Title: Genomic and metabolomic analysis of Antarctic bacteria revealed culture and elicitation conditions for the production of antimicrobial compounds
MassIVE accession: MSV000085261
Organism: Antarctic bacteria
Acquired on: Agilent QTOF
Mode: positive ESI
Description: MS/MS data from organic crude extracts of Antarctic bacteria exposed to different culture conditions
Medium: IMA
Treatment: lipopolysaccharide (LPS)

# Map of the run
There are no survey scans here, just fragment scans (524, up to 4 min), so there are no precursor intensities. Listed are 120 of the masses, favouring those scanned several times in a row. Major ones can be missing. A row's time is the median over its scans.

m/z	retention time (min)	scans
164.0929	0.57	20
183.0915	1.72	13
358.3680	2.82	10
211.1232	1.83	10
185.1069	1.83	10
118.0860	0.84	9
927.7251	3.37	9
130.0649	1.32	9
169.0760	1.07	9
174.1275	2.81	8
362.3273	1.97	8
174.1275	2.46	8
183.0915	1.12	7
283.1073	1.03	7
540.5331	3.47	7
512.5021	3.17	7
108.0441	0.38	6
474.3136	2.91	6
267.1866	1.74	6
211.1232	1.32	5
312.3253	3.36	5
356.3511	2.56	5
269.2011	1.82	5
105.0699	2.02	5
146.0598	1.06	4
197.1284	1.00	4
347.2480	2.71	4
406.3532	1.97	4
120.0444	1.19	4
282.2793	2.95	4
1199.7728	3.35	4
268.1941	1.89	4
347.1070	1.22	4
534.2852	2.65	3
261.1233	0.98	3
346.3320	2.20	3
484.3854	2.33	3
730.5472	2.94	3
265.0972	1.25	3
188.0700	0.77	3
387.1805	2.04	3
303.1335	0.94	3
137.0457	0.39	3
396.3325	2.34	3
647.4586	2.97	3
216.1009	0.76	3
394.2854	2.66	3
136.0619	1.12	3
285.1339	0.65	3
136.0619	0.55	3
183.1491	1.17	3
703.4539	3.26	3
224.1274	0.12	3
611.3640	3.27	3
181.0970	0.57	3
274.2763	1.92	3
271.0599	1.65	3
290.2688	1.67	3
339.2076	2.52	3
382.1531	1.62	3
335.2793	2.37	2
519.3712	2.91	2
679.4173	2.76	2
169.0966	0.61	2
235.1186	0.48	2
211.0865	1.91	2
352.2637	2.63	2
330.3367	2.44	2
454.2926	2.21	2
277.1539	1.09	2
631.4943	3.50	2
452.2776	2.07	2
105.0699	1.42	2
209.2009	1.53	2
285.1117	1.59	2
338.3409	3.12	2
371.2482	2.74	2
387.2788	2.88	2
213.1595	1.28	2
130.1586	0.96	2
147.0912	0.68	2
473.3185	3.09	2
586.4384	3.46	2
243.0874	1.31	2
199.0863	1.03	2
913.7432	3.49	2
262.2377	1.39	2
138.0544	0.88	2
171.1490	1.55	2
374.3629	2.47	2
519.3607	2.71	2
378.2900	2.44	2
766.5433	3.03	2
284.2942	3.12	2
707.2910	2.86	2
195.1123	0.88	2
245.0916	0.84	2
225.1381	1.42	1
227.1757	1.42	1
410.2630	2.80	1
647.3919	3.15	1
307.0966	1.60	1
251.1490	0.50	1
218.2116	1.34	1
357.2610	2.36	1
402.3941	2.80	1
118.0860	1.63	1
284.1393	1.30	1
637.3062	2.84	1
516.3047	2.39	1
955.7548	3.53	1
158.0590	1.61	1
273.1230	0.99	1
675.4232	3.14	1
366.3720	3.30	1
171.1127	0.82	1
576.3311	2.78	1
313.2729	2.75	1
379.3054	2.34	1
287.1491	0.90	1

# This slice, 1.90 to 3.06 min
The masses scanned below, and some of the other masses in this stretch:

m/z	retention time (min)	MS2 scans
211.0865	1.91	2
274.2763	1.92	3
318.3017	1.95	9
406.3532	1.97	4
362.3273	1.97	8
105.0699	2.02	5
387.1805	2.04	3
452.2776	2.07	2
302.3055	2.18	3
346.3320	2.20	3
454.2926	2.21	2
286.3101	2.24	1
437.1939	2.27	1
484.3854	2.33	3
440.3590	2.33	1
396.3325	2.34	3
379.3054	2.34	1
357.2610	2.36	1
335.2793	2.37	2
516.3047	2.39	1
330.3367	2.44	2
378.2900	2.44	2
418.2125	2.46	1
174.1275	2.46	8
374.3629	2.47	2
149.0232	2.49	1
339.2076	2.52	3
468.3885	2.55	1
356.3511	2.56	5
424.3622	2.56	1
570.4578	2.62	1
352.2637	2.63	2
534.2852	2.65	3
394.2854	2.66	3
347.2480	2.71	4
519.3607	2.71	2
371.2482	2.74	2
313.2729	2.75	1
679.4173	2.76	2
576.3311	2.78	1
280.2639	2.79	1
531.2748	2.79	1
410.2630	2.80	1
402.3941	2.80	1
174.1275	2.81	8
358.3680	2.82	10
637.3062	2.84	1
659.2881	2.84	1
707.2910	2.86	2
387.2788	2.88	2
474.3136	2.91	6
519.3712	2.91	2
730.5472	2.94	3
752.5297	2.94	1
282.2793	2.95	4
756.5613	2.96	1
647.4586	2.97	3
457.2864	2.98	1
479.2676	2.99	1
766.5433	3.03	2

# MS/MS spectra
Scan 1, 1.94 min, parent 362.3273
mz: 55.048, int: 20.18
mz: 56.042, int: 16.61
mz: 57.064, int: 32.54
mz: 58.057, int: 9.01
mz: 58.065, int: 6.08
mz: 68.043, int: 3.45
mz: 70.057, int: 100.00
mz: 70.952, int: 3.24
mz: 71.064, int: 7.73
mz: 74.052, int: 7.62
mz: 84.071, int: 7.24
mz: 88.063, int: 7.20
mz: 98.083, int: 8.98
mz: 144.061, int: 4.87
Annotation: Ion formula C20H44NO4+; adduct and structure open. A better scan would help confirm this. Some main peaks are unassigned, so the spectrum may be mixed.

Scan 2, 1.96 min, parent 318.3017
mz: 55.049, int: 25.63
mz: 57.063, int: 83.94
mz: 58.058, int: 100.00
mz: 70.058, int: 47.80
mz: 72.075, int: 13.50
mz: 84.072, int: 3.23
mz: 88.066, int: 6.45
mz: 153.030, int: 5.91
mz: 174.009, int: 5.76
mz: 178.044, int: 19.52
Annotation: Best ion formula, uncertain: C18H40NO3+. A better scan would help confirm this. Some main peaks are unassigned, so the spectrum may be mixed.

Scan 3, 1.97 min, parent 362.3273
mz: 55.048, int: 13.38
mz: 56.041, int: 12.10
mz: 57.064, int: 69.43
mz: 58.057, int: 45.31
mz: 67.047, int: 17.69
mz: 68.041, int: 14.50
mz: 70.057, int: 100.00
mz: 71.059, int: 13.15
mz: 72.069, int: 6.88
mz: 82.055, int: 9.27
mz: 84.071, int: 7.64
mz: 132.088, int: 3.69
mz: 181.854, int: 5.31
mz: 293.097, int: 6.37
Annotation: Best ion formula, uncertain: C20H44NO4+. A better scan would help confirm this. Some main peaks are unassigned, so the spectrum may be mixed.

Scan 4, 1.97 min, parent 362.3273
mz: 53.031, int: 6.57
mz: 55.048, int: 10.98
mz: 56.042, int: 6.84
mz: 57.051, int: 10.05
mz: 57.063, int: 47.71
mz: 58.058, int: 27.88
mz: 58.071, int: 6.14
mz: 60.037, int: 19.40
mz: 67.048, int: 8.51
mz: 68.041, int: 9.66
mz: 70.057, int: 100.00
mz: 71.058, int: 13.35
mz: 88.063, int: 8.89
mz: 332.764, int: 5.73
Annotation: Ion formula C20H44NO4+; adduct and structure open. A better scan would help confirm this. Some main peaks are unassigned, so the spectrum may be mixed.

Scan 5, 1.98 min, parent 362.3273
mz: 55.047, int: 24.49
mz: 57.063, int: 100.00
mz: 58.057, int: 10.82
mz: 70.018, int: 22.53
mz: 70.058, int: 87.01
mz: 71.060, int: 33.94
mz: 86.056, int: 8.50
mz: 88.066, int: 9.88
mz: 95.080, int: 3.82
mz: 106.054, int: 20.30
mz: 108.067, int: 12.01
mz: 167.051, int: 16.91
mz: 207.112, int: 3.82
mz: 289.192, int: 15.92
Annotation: Best ion formula, uncertain: C20H44NO4+. A better scan would help confirm this. Some main peaks are unassigned, so the spectrum may be mixed.

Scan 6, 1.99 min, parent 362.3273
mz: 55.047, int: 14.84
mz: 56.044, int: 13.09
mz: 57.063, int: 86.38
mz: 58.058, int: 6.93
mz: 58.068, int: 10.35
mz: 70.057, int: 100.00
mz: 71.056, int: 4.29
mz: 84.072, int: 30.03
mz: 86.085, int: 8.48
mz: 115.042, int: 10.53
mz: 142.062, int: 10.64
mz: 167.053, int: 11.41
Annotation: Best ion formula, uncertain: C20H44NO4+. A better scan would help confirm this. Some main peaks are unassigned, so the spectrum may be mixed.

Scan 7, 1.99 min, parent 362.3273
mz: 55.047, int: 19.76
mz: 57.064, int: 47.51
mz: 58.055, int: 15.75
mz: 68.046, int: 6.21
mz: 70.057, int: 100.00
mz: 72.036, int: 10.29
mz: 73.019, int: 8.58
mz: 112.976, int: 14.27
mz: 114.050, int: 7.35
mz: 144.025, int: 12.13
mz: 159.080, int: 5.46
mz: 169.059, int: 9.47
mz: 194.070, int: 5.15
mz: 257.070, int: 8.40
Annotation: Best ion formula, uncertain: C20H44NO4+. A better scan would help confirm this. Some main peaks are unassigned, so the spectrum may be mixed.

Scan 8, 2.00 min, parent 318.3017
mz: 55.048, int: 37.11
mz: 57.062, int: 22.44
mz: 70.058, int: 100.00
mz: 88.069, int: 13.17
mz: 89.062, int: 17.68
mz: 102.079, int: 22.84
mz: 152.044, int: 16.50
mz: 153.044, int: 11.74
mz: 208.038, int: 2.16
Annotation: Best ion formula, uncertain: C18H40NO3+. A better scan would help confirm this. Some main peaks are unassigned, so the spectrum may be mixed.

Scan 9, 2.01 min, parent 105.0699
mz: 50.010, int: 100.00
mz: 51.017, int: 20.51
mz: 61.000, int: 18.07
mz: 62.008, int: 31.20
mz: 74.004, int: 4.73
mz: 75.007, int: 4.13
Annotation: Ion formula C8H9+; adduct and structure open. Some main peaks are unassigned, so the spectrum may be mixed.

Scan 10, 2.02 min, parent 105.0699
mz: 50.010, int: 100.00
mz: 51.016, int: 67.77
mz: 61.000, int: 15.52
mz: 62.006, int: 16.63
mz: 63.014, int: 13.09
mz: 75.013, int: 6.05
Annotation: Ion formula C8H9+; adduct and structure open. Some main peaks are unassigned, so the spectrum may be mixed.

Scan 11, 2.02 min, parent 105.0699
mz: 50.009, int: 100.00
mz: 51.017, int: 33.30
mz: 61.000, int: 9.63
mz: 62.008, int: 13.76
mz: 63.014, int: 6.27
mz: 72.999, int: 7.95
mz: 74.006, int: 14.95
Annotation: Ion formula C8H9+; adduct and structure open. Some main peaks are unassigned, so the spectrum may be mixed.

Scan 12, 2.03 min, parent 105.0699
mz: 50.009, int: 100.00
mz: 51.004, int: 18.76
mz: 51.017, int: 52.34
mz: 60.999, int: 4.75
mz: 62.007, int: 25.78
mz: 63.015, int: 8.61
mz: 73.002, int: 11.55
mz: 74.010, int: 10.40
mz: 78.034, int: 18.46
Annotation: Ion formula C8H9+; adduct and structure open. Some main peaks are unassigned, so the spectrum may be mixed.

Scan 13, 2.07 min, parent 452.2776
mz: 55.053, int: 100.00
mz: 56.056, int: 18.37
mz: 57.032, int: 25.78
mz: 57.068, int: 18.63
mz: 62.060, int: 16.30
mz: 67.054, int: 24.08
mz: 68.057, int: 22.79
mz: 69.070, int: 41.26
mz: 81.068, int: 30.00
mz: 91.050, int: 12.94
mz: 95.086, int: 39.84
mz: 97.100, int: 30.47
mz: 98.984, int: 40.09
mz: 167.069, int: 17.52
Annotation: Ion C21H43NO7P+, likely [M+H]+ of C21H42NO7P; structure open. Likely class: Glycerophospholipids.
Assigned peaks:
  167.069 C9H11O3+
  98.984 H4O4P+
  97.100 C7H13+
  95.086 C7H11+
  69.070 C5H9+
  67.054 C5H7+
  62.060 C2H8NO+
  57.068 C4H9+
  57.032 C3H5O+
  55.053 C4H7+

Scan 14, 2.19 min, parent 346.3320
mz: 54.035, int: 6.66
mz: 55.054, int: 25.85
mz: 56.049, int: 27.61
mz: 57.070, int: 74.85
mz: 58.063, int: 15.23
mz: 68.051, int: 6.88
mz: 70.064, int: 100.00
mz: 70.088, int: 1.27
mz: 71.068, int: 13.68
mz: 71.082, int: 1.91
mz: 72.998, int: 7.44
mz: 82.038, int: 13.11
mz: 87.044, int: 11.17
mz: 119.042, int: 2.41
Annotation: Ion C20H44NO3+, likely [M+H]+ of C20H43NO3; structure open.
Candidates for C20H43NO3 [M+H]+, with the chance of each:
  2-[2-(2-hydroxyethoxy)ethyl-tetradecylamino]ethanol, CCCCCCCCCCCCCCN(CCO)CCOCCO: 0.44
  2-[2-hydroxyethyl(2-tetradecoxyethyl)amino]ethanol, CCCCCCCCCCCCCCOCCN(CCO)CCO: 0.25
  not listed: 0.31
Assigned peaks:
  87.044 C4H7O2+
  70.064 C4H8N+
  68.051 C4H6N+
  57.070 C4H9+
  56.049 C3H6N+
  55.054 C4H7+
  54.035 C3H4N+

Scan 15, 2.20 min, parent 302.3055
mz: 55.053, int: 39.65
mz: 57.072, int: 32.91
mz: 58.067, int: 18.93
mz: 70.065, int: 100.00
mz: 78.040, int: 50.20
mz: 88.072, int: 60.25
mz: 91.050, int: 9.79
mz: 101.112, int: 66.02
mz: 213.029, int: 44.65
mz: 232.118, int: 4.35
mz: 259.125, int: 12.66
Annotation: Ion C18H40NO2+, likely [M+H]+ of C18H39NO2; structure open. Some main peaks are unassigned, so the spectrum may be mixed.

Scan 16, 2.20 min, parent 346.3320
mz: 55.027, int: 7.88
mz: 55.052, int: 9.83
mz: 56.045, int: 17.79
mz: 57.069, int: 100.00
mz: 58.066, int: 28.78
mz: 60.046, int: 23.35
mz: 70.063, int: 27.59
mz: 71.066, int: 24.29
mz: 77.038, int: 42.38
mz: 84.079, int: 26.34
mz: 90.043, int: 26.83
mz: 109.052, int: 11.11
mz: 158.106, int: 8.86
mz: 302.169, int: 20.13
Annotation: [M+H]+ of C20H43NO3; a weak lead is 2-[2-(2-hydroxyethoxy)ethyl-tetradecylamino]ethanol, CCCCCCCCCCCCCCN(CCO)CCOCCO or something close to it. A better scan would help confirm this.
Assigned peaks:
  77.038 C6H5+
  70.063 C4H8N+
  58.066 C3H8N+
  57.069 C4H9+

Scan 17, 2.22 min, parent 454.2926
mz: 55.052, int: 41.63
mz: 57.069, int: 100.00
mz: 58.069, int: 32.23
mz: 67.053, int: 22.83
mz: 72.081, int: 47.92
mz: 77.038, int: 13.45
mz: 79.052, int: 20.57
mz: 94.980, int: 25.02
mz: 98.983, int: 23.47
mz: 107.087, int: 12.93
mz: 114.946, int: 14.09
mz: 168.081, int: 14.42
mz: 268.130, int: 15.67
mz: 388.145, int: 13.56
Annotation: Likely the lipid LPE 16:0 (C21H44NO7P, [M+H]+). A better scan would help confirm this.
Assigned peaks:
  268.130 C10H23NO5P+ (loss of C11H22O2)
  168.081 C12H10N+
  107.087 C8H11+
  98.983 H4O4P+
  77.038 C6H5+
  72.081 C4H10N+
  67.053 C5H7+
  57.069 C4H9+

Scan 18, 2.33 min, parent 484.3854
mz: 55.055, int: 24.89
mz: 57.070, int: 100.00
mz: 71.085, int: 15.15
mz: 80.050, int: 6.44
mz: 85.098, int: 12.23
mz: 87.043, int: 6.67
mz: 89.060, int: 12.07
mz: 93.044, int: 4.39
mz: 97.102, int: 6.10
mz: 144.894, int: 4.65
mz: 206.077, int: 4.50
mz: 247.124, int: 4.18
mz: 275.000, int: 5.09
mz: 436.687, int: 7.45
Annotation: Ion C24H54NO8+, likely [M+NH4]+ of C24H50O8; structure open. Likely class: Organooxygen compounds.
Candidates for C24H50O8 [M+NH4]+, with the chance of each:
  CCCCCCCCCCOCCOCCOCCOCCOCCOCCOCCO: 0.50
  CC(C)CCCCCCCOCCOCCOCCOCCOCCOCCOCCO: 0.05
  CCCCCCCCOCCOCCOCCOCCOCCOCCOCCOCC: 0.04
  not listed: 0.41
Assigned peaks:
  97.102 C7H13+
  89.060 C4H9O2+
  87.043 C4H7O2+
  71.085 C5H11+
  57.070 C4H9+
  55.055 C4H7+

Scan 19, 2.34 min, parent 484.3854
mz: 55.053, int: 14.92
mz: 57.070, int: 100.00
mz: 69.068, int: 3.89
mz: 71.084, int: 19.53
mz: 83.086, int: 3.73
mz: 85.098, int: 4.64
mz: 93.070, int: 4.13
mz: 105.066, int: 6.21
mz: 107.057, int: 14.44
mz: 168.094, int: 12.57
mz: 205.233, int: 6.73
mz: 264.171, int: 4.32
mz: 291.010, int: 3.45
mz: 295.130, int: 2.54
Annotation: Ion C24H54NO8+, likely [M+NH4]+ of C24H50O8; structure open. Likely class: Organooxygen compounds. A better scan would help confirm this.
Candidates for C24H50O8 [M+NH4]+, with the chance of each:
  CCCCCCCCCCOCCOCCOCCOCCOCCOCCOCCO: 0.39
  not listed: 0.61
Assigned peaks:
  93.070 C7H9+
  71.084 C5H11+
  57.070 C4H9+
  55.053 C4H7+

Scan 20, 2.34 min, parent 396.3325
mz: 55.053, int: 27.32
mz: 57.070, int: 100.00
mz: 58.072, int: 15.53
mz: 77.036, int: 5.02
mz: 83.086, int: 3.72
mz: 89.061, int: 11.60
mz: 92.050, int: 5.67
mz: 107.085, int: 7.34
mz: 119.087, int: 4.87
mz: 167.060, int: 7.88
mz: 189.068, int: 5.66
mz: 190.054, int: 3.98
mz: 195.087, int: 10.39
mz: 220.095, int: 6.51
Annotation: Best ion formula, uncertain: C20H46NO6+.
Candidates for C20H42O6 [M+NH4]+, with the chance of each:
  CCCCCCOCCOCCOCCOCCOCCOCCCC: 0.06
  2-[2-[2-[2-(2-decoxyethoxy)ethoxy]ethoxy]ethoxy]ethanol, CCCCCCCCCCOCCOCCOCCOCCOCCO: 0.05
  CCCCC(CC)COCCOCCOCCOCCOCCOCC (in silico): 0.05
  CCCCCCCCOCCOCCOCCOCCOCCOCC: 0.03
  not listed: 0.81
Assigned peaks:
  195.087 C7H15O6+
  119.087 C9H11+
  107.085 C8H11+
  89.061 C4H9O2+
  57.070 C4H9+
  55.053 C4H7+

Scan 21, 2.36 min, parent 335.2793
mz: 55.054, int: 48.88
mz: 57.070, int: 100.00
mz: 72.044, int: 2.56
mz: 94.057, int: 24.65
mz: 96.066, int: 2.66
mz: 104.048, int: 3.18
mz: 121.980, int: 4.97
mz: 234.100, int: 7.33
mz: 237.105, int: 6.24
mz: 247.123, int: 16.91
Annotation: Ion C18H39O5+, likely [M+H]+ of C18H38O5; structure open. Likely class: Organooxygen compounds. A better scan would help confirm this.
Candidates for C18H38O5 [M+H]+, with the chance of each:
  2-[2-[2-(2-decoxyethoxy)ethoxy]ethoxy]ethanol, CCCCCCCCCCOCCOCCOCCOCCO: 0.42
  2-[2-[2-[2-(3-methylnonoxy)ethoxy]ethoxy]ethoxy]ethanol, CCCCCCC(C)CCOCCOCCOCCOCCO: 0.05
  not listed: 0.53
Assigned peaks:
  57.070 C4H9+
  55.054 C4H7+

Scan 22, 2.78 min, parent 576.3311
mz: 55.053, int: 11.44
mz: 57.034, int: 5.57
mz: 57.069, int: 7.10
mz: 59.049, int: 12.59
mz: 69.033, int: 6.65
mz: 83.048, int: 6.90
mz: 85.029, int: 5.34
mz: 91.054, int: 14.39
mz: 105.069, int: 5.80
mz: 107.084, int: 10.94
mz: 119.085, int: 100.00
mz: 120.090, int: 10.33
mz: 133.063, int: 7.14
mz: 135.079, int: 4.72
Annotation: Low-mass fragments fit 85.029 C4H5O2+, 59.049 C3H7O+, 57.069 C4H9+, 57.034 C3H5O+, 55.053 C4H7+. No confident formula. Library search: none.

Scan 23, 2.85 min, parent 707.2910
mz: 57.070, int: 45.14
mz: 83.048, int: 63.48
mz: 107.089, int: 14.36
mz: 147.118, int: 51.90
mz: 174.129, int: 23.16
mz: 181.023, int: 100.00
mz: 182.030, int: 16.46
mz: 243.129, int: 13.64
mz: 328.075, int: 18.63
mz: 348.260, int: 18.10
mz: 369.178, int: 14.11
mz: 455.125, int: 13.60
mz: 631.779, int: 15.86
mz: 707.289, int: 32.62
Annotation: Low-mass fragments fit 57.070 C4H9+. Ranked ion formulas (unconfirmed): C37H47N4O6S2+, score 0.23. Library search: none.

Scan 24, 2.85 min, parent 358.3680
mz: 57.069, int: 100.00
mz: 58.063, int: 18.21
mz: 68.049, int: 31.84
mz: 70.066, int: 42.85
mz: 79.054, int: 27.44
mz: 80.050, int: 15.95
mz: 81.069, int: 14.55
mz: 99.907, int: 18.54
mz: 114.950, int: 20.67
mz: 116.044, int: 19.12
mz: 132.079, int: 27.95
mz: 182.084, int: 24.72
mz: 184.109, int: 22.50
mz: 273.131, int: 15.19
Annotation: Best ion formula, uncertain: C22H48NO2+. Likely class: Fatty Acyls.
Assigned peaks:
  81.069 C6H9+
  79.054 C6H7+
  57.069 C4H9+

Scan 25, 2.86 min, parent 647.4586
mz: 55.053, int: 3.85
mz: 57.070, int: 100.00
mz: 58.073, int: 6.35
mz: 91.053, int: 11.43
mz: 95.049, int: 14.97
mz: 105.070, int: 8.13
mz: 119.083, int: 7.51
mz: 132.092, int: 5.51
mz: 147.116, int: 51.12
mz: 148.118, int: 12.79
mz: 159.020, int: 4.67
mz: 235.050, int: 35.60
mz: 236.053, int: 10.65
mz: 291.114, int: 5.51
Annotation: Tentatively Irgafos 168, CC(C)(C)c1ccc(OP(Oc2ccc(C(C)(C)C)cc2C(C)(C)C)Oc2ccc(C(C)(C)C)cc2C(C)(C)C)c(C(C)(C)C)c1 (C42H63O3P, [M+H]+). Likely class: Benzene and substituted derivatives.
Candidates for C42H63O3P [M+H]+, with the chance of each:
  Irgafos 168, CC(C)(C)c1ccc(OP(Oc2ccc(C(C)(C)C)cc2C(C)(C)C)Oc2ccc(C(C)(C)C)cc2C(C)(C)C)c(C(C)(C)C)c1: 0.53
  not listed: 0.47
Assigned peaks:
  235.050 C12H12O3P+
  159.020 C6H8O3P+
  147.116 C11H15+
  119.083 C9H11+
  105.070 C8H9+
  91.053 C7H7+
  57.070 C4H9+

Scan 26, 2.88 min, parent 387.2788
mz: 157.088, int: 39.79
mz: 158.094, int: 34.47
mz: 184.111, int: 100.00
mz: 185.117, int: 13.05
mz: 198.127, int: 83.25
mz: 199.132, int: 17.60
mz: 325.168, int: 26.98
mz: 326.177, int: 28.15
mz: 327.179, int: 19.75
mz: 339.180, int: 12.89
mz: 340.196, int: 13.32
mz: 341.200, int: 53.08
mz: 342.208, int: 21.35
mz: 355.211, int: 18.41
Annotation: Best ion formula, uncertain: C27H35N2+. Some main peaks are unassigned, so the spectrum may be mixed.

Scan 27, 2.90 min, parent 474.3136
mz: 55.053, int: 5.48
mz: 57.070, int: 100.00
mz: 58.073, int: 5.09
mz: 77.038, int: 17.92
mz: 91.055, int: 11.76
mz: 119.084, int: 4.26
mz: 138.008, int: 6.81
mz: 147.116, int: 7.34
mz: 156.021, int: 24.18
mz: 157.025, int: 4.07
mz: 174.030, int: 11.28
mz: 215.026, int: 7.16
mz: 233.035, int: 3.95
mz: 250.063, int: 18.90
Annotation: Best ion formula, uncertain: C28H45NO3P+. Likely class: Benzene and substituted derivatives.
Candidates for C28H44NO3P [M+H]+, with the chance of each:
  CC(C)(C)c1ccc(OP(N)(=O)Oc2ccc(C(C)(C)C)cc2C(C)(C)C)c(C(C)(C)C)c1 (in silico): 0.15
  not listed: 0.85
Assigned peaks:
  174.030 C6H9NO3P+
  147.116 C11H15+
  119.084 C9H11+
  91.055 C7H7+
  77.038 C6H5+
  57.070 C4H9+
  55.053 C4H7+

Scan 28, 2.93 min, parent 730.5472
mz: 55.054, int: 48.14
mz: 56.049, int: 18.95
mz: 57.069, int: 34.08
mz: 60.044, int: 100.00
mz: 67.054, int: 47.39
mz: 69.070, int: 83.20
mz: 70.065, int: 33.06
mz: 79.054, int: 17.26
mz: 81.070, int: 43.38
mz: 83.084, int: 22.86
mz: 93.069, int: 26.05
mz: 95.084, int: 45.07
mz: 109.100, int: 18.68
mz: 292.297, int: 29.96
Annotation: Low-mass fragments fit 83.084 C6H11+, 81.070 C6H9+, 70.065 C4H8N+, 69.070 C5H9+, 60.044 C2H6NO+, 57.069 C4H9+, 56.049 C3H6N+, 55.054 C4H7+. Ranked ion formulas (unconfirmed): C40H76NO10+, score 0.09. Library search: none.

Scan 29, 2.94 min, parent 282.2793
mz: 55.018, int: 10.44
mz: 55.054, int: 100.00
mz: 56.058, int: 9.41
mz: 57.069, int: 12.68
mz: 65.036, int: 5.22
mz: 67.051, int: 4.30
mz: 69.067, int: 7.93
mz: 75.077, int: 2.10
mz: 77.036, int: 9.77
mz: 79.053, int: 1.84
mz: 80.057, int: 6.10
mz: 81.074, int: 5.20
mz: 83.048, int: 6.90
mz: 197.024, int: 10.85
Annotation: Ion formula C18H36NO+; adduct and structure open. A better scan would help confirm this.
Assigned peaks:
  83.048 C5H7O+ (loss of C13H29N)
  57.069 C4H9+
  55.054 C4H7+
  55.018 C3H3O+

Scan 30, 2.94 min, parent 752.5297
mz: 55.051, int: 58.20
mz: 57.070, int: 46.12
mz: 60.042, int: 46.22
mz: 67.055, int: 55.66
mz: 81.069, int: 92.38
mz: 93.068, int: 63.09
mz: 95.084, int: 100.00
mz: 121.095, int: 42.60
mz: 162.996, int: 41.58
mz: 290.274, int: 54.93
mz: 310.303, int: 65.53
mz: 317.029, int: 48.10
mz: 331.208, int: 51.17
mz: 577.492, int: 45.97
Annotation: Best ion formula, uncertain: C42H74NO10+.

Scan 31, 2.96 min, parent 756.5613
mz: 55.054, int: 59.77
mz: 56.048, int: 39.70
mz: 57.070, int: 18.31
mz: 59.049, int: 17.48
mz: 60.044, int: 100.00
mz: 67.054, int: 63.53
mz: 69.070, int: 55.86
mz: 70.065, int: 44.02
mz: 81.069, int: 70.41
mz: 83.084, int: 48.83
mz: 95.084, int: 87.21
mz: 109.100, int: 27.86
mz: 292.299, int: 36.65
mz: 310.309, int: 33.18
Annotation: Low-mass fragments fit 83.084 C6H11+, 70.065 C4H8N+, 69.070 C5H9+, 60.044 C2H6NO+, 59.049 C3H7O+, 57.070 C4H9+, 56.048 C3H6N+, 55.054 C4H7+. Ranked ion formulas (unconfirmed): C42H78NO10+, score 0.14. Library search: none.

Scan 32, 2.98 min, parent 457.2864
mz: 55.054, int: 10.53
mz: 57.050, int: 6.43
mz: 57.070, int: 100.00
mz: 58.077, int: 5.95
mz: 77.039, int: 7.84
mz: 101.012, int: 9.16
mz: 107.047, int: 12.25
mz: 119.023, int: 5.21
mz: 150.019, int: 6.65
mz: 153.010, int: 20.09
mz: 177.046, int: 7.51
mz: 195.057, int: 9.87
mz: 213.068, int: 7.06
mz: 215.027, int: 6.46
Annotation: Ion C28H42O3P+, likely [M+H]+ of C28H41O3P; structure open. Likely class: Benzene and substituted derivatives.
Assigned peaks:
  77.039 C6H5+
  57.070 C4H9+
  55.054 C4H7+

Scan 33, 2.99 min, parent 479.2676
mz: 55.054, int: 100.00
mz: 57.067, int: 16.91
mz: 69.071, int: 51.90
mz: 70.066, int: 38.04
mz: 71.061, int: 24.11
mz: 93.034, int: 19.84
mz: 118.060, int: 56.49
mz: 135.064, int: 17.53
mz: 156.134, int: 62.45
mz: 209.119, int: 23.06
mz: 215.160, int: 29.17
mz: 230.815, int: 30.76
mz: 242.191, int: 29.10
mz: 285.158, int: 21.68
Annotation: Appears at about the same time as scan 32, and together they fit one molecule, C28H41O3P, as [M+H]+ there and [M+Na]+ here. Without that clue: Low-mass fragments fit 71.061 C3H7N2+, 70.066 C4H8N+, 69.071 C5H9+, 55.054 C4H7+. No confident formula. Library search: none.

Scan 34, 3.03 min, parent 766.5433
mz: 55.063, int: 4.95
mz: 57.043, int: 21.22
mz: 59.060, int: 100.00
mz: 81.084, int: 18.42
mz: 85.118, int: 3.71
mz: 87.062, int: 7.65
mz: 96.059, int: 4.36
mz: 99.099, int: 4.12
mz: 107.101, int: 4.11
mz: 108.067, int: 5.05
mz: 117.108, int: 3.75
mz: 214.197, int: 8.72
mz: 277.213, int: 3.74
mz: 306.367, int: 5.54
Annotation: Low-mass fragments fit 59.060 C2H7N2+, 57.043 C2H5N2+. No confident formula. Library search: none.

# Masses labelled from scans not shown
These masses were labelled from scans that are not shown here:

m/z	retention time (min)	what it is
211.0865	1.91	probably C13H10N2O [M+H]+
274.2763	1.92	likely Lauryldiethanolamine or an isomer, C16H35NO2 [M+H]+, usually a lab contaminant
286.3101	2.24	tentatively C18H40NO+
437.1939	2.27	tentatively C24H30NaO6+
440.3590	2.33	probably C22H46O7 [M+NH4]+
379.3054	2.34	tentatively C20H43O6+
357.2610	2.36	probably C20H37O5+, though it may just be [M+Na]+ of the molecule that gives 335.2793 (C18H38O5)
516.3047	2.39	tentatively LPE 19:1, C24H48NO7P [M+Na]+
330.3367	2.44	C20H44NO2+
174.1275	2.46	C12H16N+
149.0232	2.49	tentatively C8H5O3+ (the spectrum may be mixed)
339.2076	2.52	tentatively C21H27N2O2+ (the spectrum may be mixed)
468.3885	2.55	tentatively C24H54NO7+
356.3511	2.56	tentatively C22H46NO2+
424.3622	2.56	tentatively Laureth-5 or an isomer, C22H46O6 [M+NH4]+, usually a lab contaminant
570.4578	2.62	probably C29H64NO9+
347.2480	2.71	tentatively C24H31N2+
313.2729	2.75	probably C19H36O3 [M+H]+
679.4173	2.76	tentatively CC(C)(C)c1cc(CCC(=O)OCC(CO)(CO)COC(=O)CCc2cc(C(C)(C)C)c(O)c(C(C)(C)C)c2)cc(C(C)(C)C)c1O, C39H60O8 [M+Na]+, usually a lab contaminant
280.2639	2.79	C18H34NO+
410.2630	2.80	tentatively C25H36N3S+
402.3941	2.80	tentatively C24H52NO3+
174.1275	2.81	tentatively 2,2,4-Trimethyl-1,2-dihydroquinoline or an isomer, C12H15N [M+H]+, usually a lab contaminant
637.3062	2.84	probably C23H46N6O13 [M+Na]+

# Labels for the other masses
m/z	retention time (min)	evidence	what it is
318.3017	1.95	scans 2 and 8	tentatively C18H40NO3+ (the spectrum may be mixed)
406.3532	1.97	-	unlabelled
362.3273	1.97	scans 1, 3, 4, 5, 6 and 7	probably C20H44NO4+ (the spectrum may be mixed)
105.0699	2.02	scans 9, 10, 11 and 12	probably C8H9+ (the spectrum may be mixed)
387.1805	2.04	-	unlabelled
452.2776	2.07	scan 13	probably C21H42NO7P [M+H]+
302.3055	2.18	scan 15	probably C18H39NO2 [M+H]+ (the spectrum may be mixed)
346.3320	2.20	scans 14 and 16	tentatively 2-[2-(2-hydroxyethoxy)ethyl-tetradecylamino]ethanol or an isomer, C20H43NO3 [M+H]+, usually a lab contaminant
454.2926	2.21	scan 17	likely LPE 16:0, C21H44NO7P [M+H]+
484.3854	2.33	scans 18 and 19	probably C24H50O8 [M+NH4]+
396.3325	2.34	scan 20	tentatively C20H46NO6+
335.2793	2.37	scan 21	probably C18H38O5 [M+H]+
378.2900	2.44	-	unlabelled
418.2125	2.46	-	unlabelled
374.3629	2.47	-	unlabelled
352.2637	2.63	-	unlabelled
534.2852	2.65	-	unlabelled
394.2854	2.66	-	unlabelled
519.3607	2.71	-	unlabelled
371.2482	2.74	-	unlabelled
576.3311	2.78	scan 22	unlabelled
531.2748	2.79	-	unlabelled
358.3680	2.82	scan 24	tentatively C22H48NO2+
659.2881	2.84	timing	probably [M+2Na-H]+ of the molecule that gives 637.3062 (C23H46N6O13)
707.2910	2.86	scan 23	unlabelled
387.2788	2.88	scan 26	tentatively C27H35N2+ (the spectrum may be mixed)
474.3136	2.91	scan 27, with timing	probably [M+NH4]+ of the molecule that gives 457.2864 (C28H41O3P)
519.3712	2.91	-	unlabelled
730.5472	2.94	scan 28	unlabelled
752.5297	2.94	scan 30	tentatively C42H74NO10+
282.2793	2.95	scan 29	probably C18H36NO+
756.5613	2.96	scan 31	unlabelled
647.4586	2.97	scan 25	tentatively Irgafos 168, C42H63O3P [M+H]+, usually a lab contaminant
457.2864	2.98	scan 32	probably C28H41O3P [M+H]+
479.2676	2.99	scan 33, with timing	probably [M+Na]+ of the molecule that gives 457.2864 (C28H41O3P)
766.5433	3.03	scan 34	unlabelled

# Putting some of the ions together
- At 2.84 min, 2 masses probably come from one molecule, C23H46N6O13: 637.3062 [M+Na]+ and 659.2881 [M+2Na-H]+.
- At 2.98 min, 3 masses probably come from one molecule, C28H41O3P: 457.2864 [M+H]+, 479.2676 [M+Na]+ and 474.3136 [M+NH4]+.